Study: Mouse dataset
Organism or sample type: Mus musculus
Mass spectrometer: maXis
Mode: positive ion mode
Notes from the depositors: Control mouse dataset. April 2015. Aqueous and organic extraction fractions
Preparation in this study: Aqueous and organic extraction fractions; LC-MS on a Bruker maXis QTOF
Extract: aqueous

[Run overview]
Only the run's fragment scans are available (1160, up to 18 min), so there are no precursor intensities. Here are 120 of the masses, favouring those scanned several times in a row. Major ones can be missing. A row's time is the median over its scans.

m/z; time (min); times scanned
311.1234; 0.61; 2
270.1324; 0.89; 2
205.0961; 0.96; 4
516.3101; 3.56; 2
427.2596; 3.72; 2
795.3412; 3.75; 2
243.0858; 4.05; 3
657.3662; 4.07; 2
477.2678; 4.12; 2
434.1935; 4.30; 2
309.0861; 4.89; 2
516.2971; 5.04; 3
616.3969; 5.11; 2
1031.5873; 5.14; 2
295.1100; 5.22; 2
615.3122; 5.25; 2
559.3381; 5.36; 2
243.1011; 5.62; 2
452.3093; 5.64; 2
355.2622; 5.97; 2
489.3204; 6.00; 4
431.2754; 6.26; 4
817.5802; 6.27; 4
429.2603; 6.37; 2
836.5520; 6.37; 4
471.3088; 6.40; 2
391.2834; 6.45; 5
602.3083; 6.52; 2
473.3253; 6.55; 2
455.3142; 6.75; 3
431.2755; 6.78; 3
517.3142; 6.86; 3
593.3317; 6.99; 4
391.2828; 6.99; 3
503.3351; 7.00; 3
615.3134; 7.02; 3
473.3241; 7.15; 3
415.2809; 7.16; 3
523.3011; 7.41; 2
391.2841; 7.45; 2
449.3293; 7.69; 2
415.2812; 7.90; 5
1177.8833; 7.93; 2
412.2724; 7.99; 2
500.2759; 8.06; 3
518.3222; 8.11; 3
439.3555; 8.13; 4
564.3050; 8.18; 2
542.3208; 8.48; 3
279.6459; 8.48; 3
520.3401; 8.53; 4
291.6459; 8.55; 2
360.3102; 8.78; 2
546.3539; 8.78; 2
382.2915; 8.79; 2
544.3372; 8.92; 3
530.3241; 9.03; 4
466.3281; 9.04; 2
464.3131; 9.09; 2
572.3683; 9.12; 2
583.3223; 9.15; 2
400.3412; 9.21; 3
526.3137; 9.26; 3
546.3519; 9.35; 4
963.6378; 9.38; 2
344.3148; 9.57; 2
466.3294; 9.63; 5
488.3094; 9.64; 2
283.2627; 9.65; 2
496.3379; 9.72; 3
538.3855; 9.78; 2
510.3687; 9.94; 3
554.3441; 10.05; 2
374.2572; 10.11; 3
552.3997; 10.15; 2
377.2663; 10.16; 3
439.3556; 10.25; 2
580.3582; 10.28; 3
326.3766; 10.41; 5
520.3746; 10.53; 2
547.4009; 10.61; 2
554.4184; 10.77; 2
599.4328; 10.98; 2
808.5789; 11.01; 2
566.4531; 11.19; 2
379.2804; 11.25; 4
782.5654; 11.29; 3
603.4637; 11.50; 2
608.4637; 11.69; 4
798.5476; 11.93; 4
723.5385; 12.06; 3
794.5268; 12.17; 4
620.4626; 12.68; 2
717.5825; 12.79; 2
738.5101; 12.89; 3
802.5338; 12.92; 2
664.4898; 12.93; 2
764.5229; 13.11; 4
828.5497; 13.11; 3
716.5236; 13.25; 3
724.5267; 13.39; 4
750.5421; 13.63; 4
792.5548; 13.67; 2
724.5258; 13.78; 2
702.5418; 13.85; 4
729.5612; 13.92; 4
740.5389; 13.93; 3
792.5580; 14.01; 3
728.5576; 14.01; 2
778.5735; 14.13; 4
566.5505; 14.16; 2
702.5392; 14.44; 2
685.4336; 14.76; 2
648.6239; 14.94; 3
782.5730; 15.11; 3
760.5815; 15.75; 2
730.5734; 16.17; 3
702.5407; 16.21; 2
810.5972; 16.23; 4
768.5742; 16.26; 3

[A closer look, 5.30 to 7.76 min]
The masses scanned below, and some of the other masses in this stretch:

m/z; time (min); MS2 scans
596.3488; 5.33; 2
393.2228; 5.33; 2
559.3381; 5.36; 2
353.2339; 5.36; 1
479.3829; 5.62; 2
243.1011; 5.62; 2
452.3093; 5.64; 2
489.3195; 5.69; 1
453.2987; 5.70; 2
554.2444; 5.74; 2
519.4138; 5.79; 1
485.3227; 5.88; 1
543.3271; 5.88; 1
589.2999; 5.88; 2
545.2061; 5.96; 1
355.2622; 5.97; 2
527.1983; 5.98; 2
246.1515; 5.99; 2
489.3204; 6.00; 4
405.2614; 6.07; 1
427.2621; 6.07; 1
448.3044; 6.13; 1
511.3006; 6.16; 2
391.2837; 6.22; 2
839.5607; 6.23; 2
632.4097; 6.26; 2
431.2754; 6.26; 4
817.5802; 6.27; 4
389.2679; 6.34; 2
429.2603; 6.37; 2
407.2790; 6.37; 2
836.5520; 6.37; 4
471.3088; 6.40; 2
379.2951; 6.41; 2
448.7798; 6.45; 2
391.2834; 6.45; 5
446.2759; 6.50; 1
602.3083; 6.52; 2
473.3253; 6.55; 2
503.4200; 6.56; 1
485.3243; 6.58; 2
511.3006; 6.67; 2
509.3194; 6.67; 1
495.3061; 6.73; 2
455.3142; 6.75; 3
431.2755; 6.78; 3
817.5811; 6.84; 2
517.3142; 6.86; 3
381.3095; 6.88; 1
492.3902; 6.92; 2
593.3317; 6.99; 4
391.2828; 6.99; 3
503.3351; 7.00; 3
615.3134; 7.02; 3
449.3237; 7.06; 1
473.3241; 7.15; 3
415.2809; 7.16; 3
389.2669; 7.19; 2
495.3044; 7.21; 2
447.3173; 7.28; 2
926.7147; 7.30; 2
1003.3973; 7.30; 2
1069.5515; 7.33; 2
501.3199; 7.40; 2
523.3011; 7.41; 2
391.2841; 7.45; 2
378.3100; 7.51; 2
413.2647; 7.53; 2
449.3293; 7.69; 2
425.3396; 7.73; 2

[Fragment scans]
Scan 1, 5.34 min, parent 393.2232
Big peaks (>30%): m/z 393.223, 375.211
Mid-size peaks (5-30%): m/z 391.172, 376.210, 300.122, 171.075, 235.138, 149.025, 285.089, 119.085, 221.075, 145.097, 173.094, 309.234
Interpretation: Tentative composition C20H34NaO6+. A better scan would help confirm this.

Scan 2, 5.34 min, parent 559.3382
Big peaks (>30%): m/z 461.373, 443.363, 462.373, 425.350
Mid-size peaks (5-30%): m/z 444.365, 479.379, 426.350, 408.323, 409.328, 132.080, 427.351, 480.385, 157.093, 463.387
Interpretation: C28H51N2O7S+; most likely C28H50N2O7S as [M+H]+. No structure assigned. Estimated probability 0.89. Likely class: Steroids and steroid derivatives.
Annotated peaks: 463.387 = C28H51N2O3+ loss of O4S; 461.373 = C28H49N2O3+ loss of H2O4S; 443.363 = C25H51N2O2S+; 408.323 = C25H44O4+•; 132.080 = C9H10N+
Ranked candidates for C28H50N2O7S [M+H]+: CC(CCC(=O)NCCCCN)C1CCC2C3C(O)CC4CC(OS(=O)(=O)O)CCC4(C)C3CC(O)C12C (in silico) (0.17); CC(CCC(=O)NCCCCN)C1CCC2C3C(O)CC4CC(O)CCC4(C)C3CC(OS(=O)(=O)O)C12C (in silico) (0.04); CC(CCC(=O)NCCCCN)C1CCC2C3C(OS(=O)(=O)O)CC4CC(O)CCC4(C)C3CC(O)C12C (in silico) (0.03); not listed (0.76)

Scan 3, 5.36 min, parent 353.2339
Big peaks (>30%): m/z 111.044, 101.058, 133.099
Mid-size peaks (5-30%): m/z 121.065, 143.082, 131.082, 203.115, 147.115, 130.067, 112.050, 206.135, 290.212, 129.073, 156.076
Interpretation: The ion is C20H33O5+. A better scan would help confirm this. Some main peaks are unassigned, so the spectrum may be mixed.

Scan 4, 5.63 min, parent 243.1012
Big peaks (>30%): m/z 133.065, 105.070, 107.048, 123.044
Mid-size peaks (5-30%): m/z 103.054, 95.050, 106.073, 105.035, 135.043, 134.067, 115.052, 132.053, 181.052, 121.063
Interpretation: Tentative: Equol (C15H14O3, [M+H]+), Oc1ccc(C2COc3cc(O)ccc3C2)cc1, or a close isomer. (Phenylpropanoids and polyketides / Isoflavonoids).
Annotated peaks: 133.065 = C9H9O+; 123.044 = C7H7O2+; 107.048 = C7H7O+; 105.070 = C8H9+; 103.054 = C8H7+

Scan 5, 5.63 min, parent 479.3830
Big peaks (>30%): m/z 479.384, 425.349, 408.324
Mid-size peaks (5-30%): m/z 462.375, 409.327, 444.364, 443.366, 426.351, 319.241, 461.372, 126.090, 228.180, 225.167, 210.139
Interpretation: Tentatively Putrescine-CA, CC(CCC(=O)NCCCCN)C1CCC2C3C(O)CC4CC(O)CCC4(C)C3CC(O)C12C or a related isomer (C28H50N2O4, [M+H]+).

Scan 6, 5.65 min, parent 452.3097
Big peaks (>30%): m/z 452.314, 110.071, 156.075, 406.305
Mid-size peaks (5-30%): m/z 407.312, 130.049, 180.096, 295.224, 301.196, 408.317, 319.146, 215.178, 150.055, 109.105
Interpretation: C24H42N3O5+; most likely C24H41N3O5 as [M+H]+. No structure assigned. Estimated probability 0.86. Likely class: Carboxylic acids and derivatives. A better scan would help confirm this.
Annotated peaks: 452.314 = C24H42N3O5+ (precursor); 407.312 = C23H41N3O3+•; 406.305 = C23H40N3O3+ loss of CH2O2; 295.224 = C16H29N3O2+•; 215.178 = C16H23+; 150.055 = C8H8NO2+; 130.049 = C5H8NO3+; 110.071 = C5H8N3+
Ranked candidates for C24H41N3O5 [M+H]+: O=C(O)CCCCCCCCCCCCCCCCC(=O)NC(Cc1cnc[nH]1)C(=O)O (in silico) (0.10); O=C(CCCCCCCC1OC1CCCCCCCCO)NC(Cc1cnc[nH]1)C(=O)O (in silico) (0.03); not listed (0.87)

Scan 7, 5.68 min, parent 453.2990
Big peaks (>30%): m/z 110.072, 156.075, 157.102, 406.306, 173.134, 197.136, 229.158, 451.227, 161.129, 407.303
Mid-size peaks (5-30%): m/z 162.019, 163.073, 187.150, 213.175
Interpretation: Tentative composition C29H41O4+. A better scan would help confirm this. Some main peaks are unassigned, so the spectrum may be mixed.

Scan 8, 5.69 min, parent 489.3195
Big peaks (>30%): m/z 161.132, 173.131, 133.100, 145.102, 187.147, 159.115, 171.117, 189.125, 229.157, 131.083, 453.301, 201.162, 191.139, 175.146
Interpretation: C29H45O6+; most likely C29H44O6 as [M+H]+. No structure assigned. Estimated probability 0.78.
Annotated peaks: 453.301 = C29H41O4+ loss of 2 H2O; 229.157 = C16H21O+; 187.147 = C14H19+; 173.131 = C13H17+; 171.117 = C13H15+; 161.132 = C12H17+; 133.100 = C10H13+
Ranked candidates for C29H44O6 [M+H]+: CC1(C)CCC2(C(=O)O)CCC3=C(CCC4C3(C)CCC3C4(C)CC(O)C(O)C3(C)C(=O)O)C2C1 (0.28); not listed (0.72)

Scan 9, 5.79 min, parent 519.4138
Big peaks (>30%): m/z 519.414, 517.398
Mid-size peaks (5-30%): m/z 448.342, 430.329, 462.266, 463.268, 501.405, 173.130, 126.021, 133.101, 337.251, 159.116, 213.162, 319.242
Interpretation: Losses from the precursor: H2O to 501.405. Tentative formulas, best first: C31H55N2O4+ 0.88. If right, neutral C31H54N2O4, [M+H]+. Under C31H55N2O4+: assigned ions: 501.405 C31H53N2O3+, 448.342 C27H46NO4+, 430.329 C27H44NO3+, 213.162 C16H21+, 159.116 C12H15+, 133.101 C10H13+. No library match.

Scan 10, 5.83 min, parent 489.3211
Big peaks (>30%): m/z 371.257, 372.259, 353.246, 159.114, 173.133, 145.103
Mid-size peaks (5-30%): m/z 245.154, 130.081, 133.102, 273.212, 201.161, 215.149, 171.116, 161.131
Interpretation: Tentative composition C29H45O6+.

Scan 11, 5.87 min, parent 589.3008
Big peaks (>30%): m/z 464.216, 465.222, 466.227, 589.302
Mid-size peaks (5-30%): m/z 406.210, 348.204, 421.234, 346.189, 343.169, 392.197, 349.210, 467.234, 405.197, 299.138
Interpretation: C33H41N4O6+; most likely C33H40N4O6 as [M+H]+. No structure assigned. Estimated probability 0.85. Likely class: Tetrapyrroles and derivatives.
Annotated peaks: 589.302 = C33H41N4O6+ (precursor); 467.234 = C30H31N2O3+; 465.222 = C26H31N3O5+•; 464.216 = C26H30N3O5+; 406.210 = C24H28N3O3+; 349.210 = C19H29N2O4+; 348.204 = C19H28N2O4+•; 346.189 = C22H24N3O+; 343.169 = C24H23O2+; 299.138 = C17H19N2O3+
Ranked candidates for C33H40N4O6 [M+H]+: CC=C1C(=CC2=NC(=Cc3[nH]c(CC4NC(=O)C(CC)=C4C)c(C)c3CCC(=O)O)C(CCC(=O)O)=C2C)NC(=O)C1C (in silico) (0.13); not listed (0.87)

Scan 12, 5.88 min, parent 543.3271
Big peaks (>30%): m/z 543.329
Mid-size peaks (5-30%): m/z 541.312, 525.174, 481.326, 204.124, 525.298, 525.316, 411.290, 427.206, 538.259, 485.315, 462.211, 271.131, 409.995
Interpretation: Tentative composition C30H48NaO7+.

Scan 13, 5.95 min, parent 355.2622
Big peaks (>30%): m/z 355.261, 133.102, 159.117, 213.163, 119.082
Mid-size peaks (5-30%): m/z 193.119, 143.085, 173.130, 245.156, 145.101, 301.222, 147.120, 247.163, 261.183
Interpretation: The ion is C24H35O2+.

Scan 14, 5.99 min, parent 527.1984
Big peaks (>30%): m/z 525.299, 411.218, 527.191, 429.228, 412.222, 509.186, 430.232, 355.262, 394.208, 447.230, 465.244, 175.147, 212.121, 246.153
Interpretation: Losses from the precursor: H2O to 509.186, HPO3 to 447.230. No formula scored well. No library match.

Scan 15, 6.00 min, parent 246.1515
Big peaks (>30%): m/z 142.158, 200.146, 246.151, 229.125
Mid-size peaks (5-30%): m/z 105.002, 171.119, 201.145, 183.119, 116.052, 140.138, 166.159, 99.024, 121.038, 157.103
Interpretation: Tentative composition C12H24NO2S+.

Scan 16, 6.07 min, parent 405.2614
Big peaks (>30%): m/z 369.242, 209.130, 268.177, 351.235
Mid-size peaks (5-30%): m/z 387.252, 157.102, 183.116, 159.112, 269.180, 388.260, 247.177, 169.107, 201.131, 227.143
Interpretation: Losses from the precursor: H2O to 387.252, 2 H2O to 369.242. No formula scored well. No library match.

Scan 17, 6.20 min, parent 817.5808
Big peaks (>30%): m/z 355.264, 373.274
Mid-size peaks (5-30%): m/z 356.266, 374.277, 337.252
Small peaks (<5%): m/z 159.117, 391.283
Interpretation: The ion is C48H81O10+. Estimated probability 1.00. Likely class: Steroids and steroid derivatives.
Annotated peaks: 373.274 = C24H37O3+; 355.264 = C24H35O2+; 337.252 = C24H33O+; 159.117 = C12H15+

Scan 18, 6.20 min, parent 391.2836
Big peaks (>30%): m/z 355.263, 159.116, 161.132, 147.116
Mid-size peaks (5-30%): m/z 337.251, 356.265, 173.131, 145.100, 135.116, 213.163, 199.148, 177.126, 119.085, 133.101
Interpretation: C24H39O4+; most likely C24H38O4 as [M+H]+. No structure assigned. Estimated probability 0.81. Likely class: Steroids and steroid derivatives.
Annotated peaks: 355.263 = C24H35O2+ loss of 2 H2O; 337.251 = C24H33O+ loss of 3 H2O; 213.163 = C16H21+; 199.148 = C15H19+; 177.126 = C12H17O+; 173.131 = C13H17+; 161.132 = C12H17+; 159.116 = C12H15+; 147.116 = C11H15+; 145.100 = C11H13+; 135.116 = C10H15+; 133.101 = C10H13+; 119.085 = C9H11+
Ranked candidates: CC(CCC(=O)O)C1CCC2C3CC(=O)C4CC(O)CCC4(C)C3CCC12C as [M+H]+ (0.16); 3beta,7beta-Dihydroxychol-5-en-24-oic Acid, CC(CCC(=O)O)C1CCC2C3C(O)C=C4CC(O)CCC4(C)C3CCC12C as [M+H]+ (0.06); Muricholic acid, CC(CCC(=O)O)C1CCC2C3C(O)C(O)C4CC(O)CCC4(C)C3CCC12C as [M+H-H2O]+ (0.04); 12alpha-hydroxy-3-oxo-5beta-cholan-24-oate, CC(CCC(=O)O)C1CCC2C3CCC4CC(=O)CCC4(C)C3CC(O)C12C as [M+H]+ (0.04); not listed (0.70)

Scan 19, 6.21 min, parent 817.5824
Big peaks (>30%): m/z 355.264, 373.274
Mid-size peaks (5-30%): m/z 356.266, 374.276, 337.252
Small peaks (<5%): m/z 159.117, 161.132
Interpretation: The ion is C48H81O10+. Estimated probability 1.00. Likely class: Steroids and steroid derivatives.
Annotated peaks: 373.274 = C24H37O3+; 355.264 = C24H35O2+; 337.252 = C24H33O+; 159.117 = C12H15+

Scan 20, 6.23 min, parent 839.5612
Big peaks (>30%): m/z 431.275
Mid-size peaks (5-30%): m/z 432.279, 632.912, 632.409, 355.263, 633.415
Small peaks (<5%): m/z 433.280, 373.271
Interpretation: The ion is C48H80NaO10+. Estimated probability 1.00. Likely class: Steroids and steroid derivatives.
Annotated peaks: 355.263 = C24H35O2+

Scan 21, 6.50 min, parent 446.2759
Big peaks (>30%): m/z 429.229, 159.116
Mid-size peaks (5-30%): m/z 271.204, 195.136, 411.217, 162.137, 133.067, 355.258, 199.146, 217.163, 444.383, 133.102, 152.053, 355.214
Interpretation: Losses from the precursor: C3H9NO2 to 355.214. By mass alone: 159.116 C12H15+, 133.102 C10H13+. No formula scored well. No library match.

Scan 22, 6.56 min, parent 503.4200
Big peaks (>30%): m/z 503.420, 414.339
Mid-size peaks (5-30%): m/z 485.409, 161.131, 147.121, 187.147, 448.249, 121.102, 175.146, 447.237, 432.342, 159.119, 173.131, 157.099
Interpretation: Losses from the precursor: H2O to 485.409. No formula scored well. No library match.

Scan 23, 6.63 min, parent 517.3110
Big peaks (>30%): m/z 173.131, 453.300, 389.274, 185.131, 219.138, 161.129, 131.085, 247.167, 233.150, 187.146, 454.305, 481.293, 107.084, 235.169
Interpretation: Tentative composition C30H45O7+. A better scan would help confirm this.

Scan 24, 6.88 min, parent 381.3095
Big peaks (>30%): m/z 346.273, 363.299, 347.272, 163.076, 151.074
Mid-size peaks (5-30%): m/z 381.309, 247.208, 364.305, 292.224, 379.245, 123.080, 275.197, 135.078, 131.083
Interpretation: Tentative composition C22H41N2O3+. This spectrum alone may not be enough to confirm it.

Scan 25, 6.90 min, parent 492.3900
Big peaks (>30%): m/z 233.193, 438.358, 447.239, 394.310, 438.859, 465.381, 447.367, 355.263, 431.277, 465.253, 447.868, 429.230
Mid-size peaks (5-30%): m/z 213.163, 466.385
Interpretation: Losses from the precursor: HCN to 465.381, CH3NO to 447.367, 3 H2O to 438.358. No formula scored well. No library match.

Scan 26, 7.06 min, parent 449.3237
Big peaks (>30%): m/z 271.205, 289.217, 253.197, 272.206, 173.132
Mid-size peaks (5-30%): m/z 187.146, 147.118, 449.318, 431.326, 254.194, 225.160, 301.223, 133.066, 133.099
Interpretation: Tentative composition C27H45O5+. Some main peaks are unassigned, so the spectrum may be mixed.

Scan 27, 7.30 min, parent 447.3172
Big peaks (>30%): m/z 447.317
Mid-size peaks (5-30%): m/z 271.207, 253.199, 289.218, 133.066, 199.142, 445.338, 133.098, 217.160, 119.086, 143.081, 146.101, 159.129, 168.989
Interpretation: By mass alone: 143.081 C6H11N2O2+. No formula scored well. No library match.

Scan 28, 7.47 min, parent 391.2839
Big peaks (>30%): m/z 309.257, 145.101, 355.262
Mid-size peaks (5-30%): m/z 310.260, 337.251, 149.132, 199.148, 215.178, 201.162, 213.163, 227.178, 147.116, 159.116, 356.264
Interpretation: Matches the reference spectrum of 12-Ketolithocholic acid. Formula C24H38O4, ion [M+H]+, structure CC(CCC(=O)O)C1CCC2C3CCC4CC(O)CCC4(C)C3CC(=O)C12C. Class: Lipids and lipid-like molecules / Steroids and steroid derivatives.
Annotated peaks: 355.262 = C24H35O2+ loss of 2 H2O; 337.251 = C24H33O+ loss of 3 H2O; 309.257 = C23H33+; 227.178 = C17H23+; 215.178 = C16H23+; 213.163 = C16H21+; 201.162 = C15H21+; 199.148 = C15H19+; 159.116 = C12H15+; 149.132 = C11H17+; 147.116 = C11H15+; 145.101 = C11H13+

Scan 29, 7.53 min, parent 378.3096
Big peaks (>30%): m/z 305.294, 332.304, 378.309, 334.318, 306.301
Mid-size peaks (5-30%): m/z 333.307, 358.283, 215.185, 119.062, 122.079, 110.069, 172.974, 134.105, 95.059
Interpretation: C22H40N3O2+; most likely C22H39N3O2 as [M+H]+. No structure assigned. Estimated probability 0.90. Likely class: Carboxylic acids and derivatives. A better scan would help confirm this.
Annotated peaks: 378.309 = C22H40N3O2+ (precursor); 332.304 = C21H38N3+ loss of CH2O2; 305.294 = C20H37N2+ loss of C2H3NO2; 95.059 = C5H7N2+
Ranked candidates for C22H39N3O2 [M+H]+: CCCCCCCCCCCCCCCC1NC(C(=O)O)Cc2[nH]cnc21 (in silico) (0.17); not listed (0.83)

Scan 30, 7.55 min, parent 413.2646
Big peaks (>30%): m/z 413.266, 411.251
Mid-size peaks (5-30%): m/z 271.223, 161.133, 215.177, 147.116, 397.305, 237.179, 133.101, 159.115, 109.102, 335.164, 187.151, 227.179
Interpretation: Appears at about the same time as scan 28, and the two masses fit one molecule, C24H38O4, as [M+H]+ there and [M+Na]+ here. That would make the ion C24H38NaO4+.

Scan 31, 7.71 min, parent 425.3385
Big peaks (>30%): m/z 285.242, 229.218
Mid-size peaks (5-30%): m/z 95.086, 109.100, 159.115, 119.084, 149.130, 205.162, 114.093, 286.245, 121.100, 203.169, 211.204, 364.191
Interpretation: Tentative composition C29H45O2+. A better scan would help confirm this. Some main peaks are unassigned, so the spectrum may be mixed.

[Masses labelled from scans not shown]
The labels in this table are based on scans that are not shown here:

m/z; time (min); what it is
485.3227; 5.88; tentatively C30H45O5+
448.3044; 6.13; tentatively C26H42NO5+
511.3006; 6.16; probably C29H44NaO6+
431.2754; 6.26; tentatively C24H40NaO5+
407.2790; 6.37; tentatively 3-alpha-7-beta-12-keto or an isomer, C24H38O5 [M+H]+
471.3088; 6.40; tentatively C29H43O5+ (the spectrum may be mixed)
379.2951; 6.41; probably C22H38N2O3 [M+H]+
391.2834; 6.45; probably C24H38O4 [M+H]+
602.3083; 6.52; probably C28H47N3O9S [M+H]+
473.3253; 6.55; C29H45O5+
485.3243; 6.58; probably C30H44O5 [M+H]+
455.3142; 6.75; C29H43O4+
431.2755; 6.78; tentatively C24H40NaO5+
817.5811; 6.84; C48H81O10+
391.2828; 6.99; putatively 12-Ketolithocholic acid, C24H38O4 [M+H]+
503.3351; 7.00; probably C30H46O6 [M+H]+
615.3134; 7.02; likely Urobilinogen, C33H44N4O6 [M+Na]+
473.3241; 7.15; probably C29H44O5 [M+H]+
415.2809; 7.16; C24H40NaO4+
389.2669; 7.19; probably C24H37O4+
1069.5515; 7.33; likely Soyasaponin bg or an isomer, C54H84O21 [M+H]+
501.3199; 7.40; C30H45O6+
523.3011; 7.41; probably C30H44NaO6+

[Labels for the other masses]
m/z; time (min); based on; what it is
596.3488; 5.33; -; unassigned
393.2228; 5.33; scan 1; tentatively C20H34NaO6+
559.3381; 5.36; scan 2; probably C28H50N2O7S [M+H]+
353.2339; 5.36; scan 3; probably C20H33O5+ (the spectrum may be mixed)
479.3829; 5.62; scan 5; tentatively Putrescine-CA or an isomer, C28H50N2O4 [M+H]+
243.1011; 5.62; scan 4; tentatively Equol or an isomer, C15H14O3 [M+H]+
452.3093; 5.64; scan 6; probably C24H41N3O5 [M+H]+
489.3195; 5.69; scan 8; probably C29H44O6 [M+H]+
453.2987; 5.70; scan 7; tentatively C29H41O4+ (the spectrum may be mixed)
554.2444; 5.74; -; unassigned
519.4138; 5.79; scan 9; unassigned
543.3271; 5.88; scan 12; tentatively C30H48NaO7+
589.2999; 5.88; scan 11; probably C33H40N4O6 [M+H]+
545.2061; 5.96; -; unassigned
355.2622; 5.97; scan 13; probably C24H35O2+
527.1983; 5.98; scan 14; unassigned
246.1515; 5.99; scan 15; tentatively C12H24NO2S+
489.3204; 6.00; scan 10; tentatively C29H45O6+
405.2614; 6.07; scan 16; unassigned
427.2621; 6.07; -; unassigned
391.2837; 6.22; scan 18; probably C24H38O4 [M+H]+
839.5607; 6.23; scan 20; C48H80NaO10+
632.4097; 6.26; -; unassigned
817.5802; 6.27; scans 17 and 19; C48H81O10+
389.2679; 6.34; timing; probably [M+H-H2O]+ of the molecule that gives 407.2790 (tentatively 3-alpha-7-beta-12-keto or an isomer)
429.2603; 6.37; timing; probably [M+Na]+ of the molecule that gives 407.2790 (tentatively 3-alpha-7-beta-12-keto or an isomer)
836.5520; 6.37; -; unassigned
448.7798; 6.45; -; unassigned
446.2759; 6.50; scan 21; unassigned
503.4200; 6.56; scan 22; unassigned
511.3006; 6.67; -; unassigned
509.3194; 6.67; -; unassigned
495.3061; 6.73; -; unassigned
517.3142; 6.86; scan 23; tentatively C30H45O7+
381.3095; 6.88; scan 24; tentatively C22H41N2O3+
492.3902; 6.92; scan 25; unassigned
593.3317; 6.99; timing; probably [M+H]+ of the molecule that gives 615.3134 (likely Urobilinogen)
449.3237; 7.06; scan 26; tentatively C27H45O5+ (the spectrum may be mixed)
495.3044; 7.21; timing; probably [M+Na]+ of the molecule that gives 473.3241 (C29H44O5)
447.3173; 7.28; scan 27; unassigned
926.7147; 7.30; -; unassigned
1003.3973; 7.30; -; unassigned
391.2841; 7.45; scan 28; putatively 12-Ketolithocholic acid, C24H38O4 [M+H]+
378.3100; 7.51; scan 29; probably C22H39N3O2 [M+H]+
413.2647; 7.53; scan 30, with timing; probably [M+Na]+ of the molecule that gives 391.2841 (putatively 12-Ketolithocholic acid)
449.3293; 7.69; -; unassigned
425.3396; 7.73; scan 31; tentatively C29H45O2+ (the spectrum may be mixed)

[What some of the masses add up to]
- At 6.37 min, 3 masses probably come from one molecule, tentatively 3-alpha-7-beta-12-keto or an isomer (C24H38O5): 407.2790 [M+H]+, 429.2603 [M+Na]+ and 389.2679 [M+H-H2O]+.
- At 7.02 min, 2 masses probably come from one molecule, likely Urobilinogen (C33H44N4O6): 615.3134 [M+Na]+ and 593.3317 [M+H]+.
- At 7.15 min, 2 masses probably come from one molecule, C29H44O5: 473.3241 [M+H]+ and 495.3044 [M+Na]+.
- At 7.45 min, 2 masses probably come from one molecule, putatively 12-Ketolithocholic acid (C24H38O4): 391.2841 [M+H]+ and 413.2647 [M+Na]+.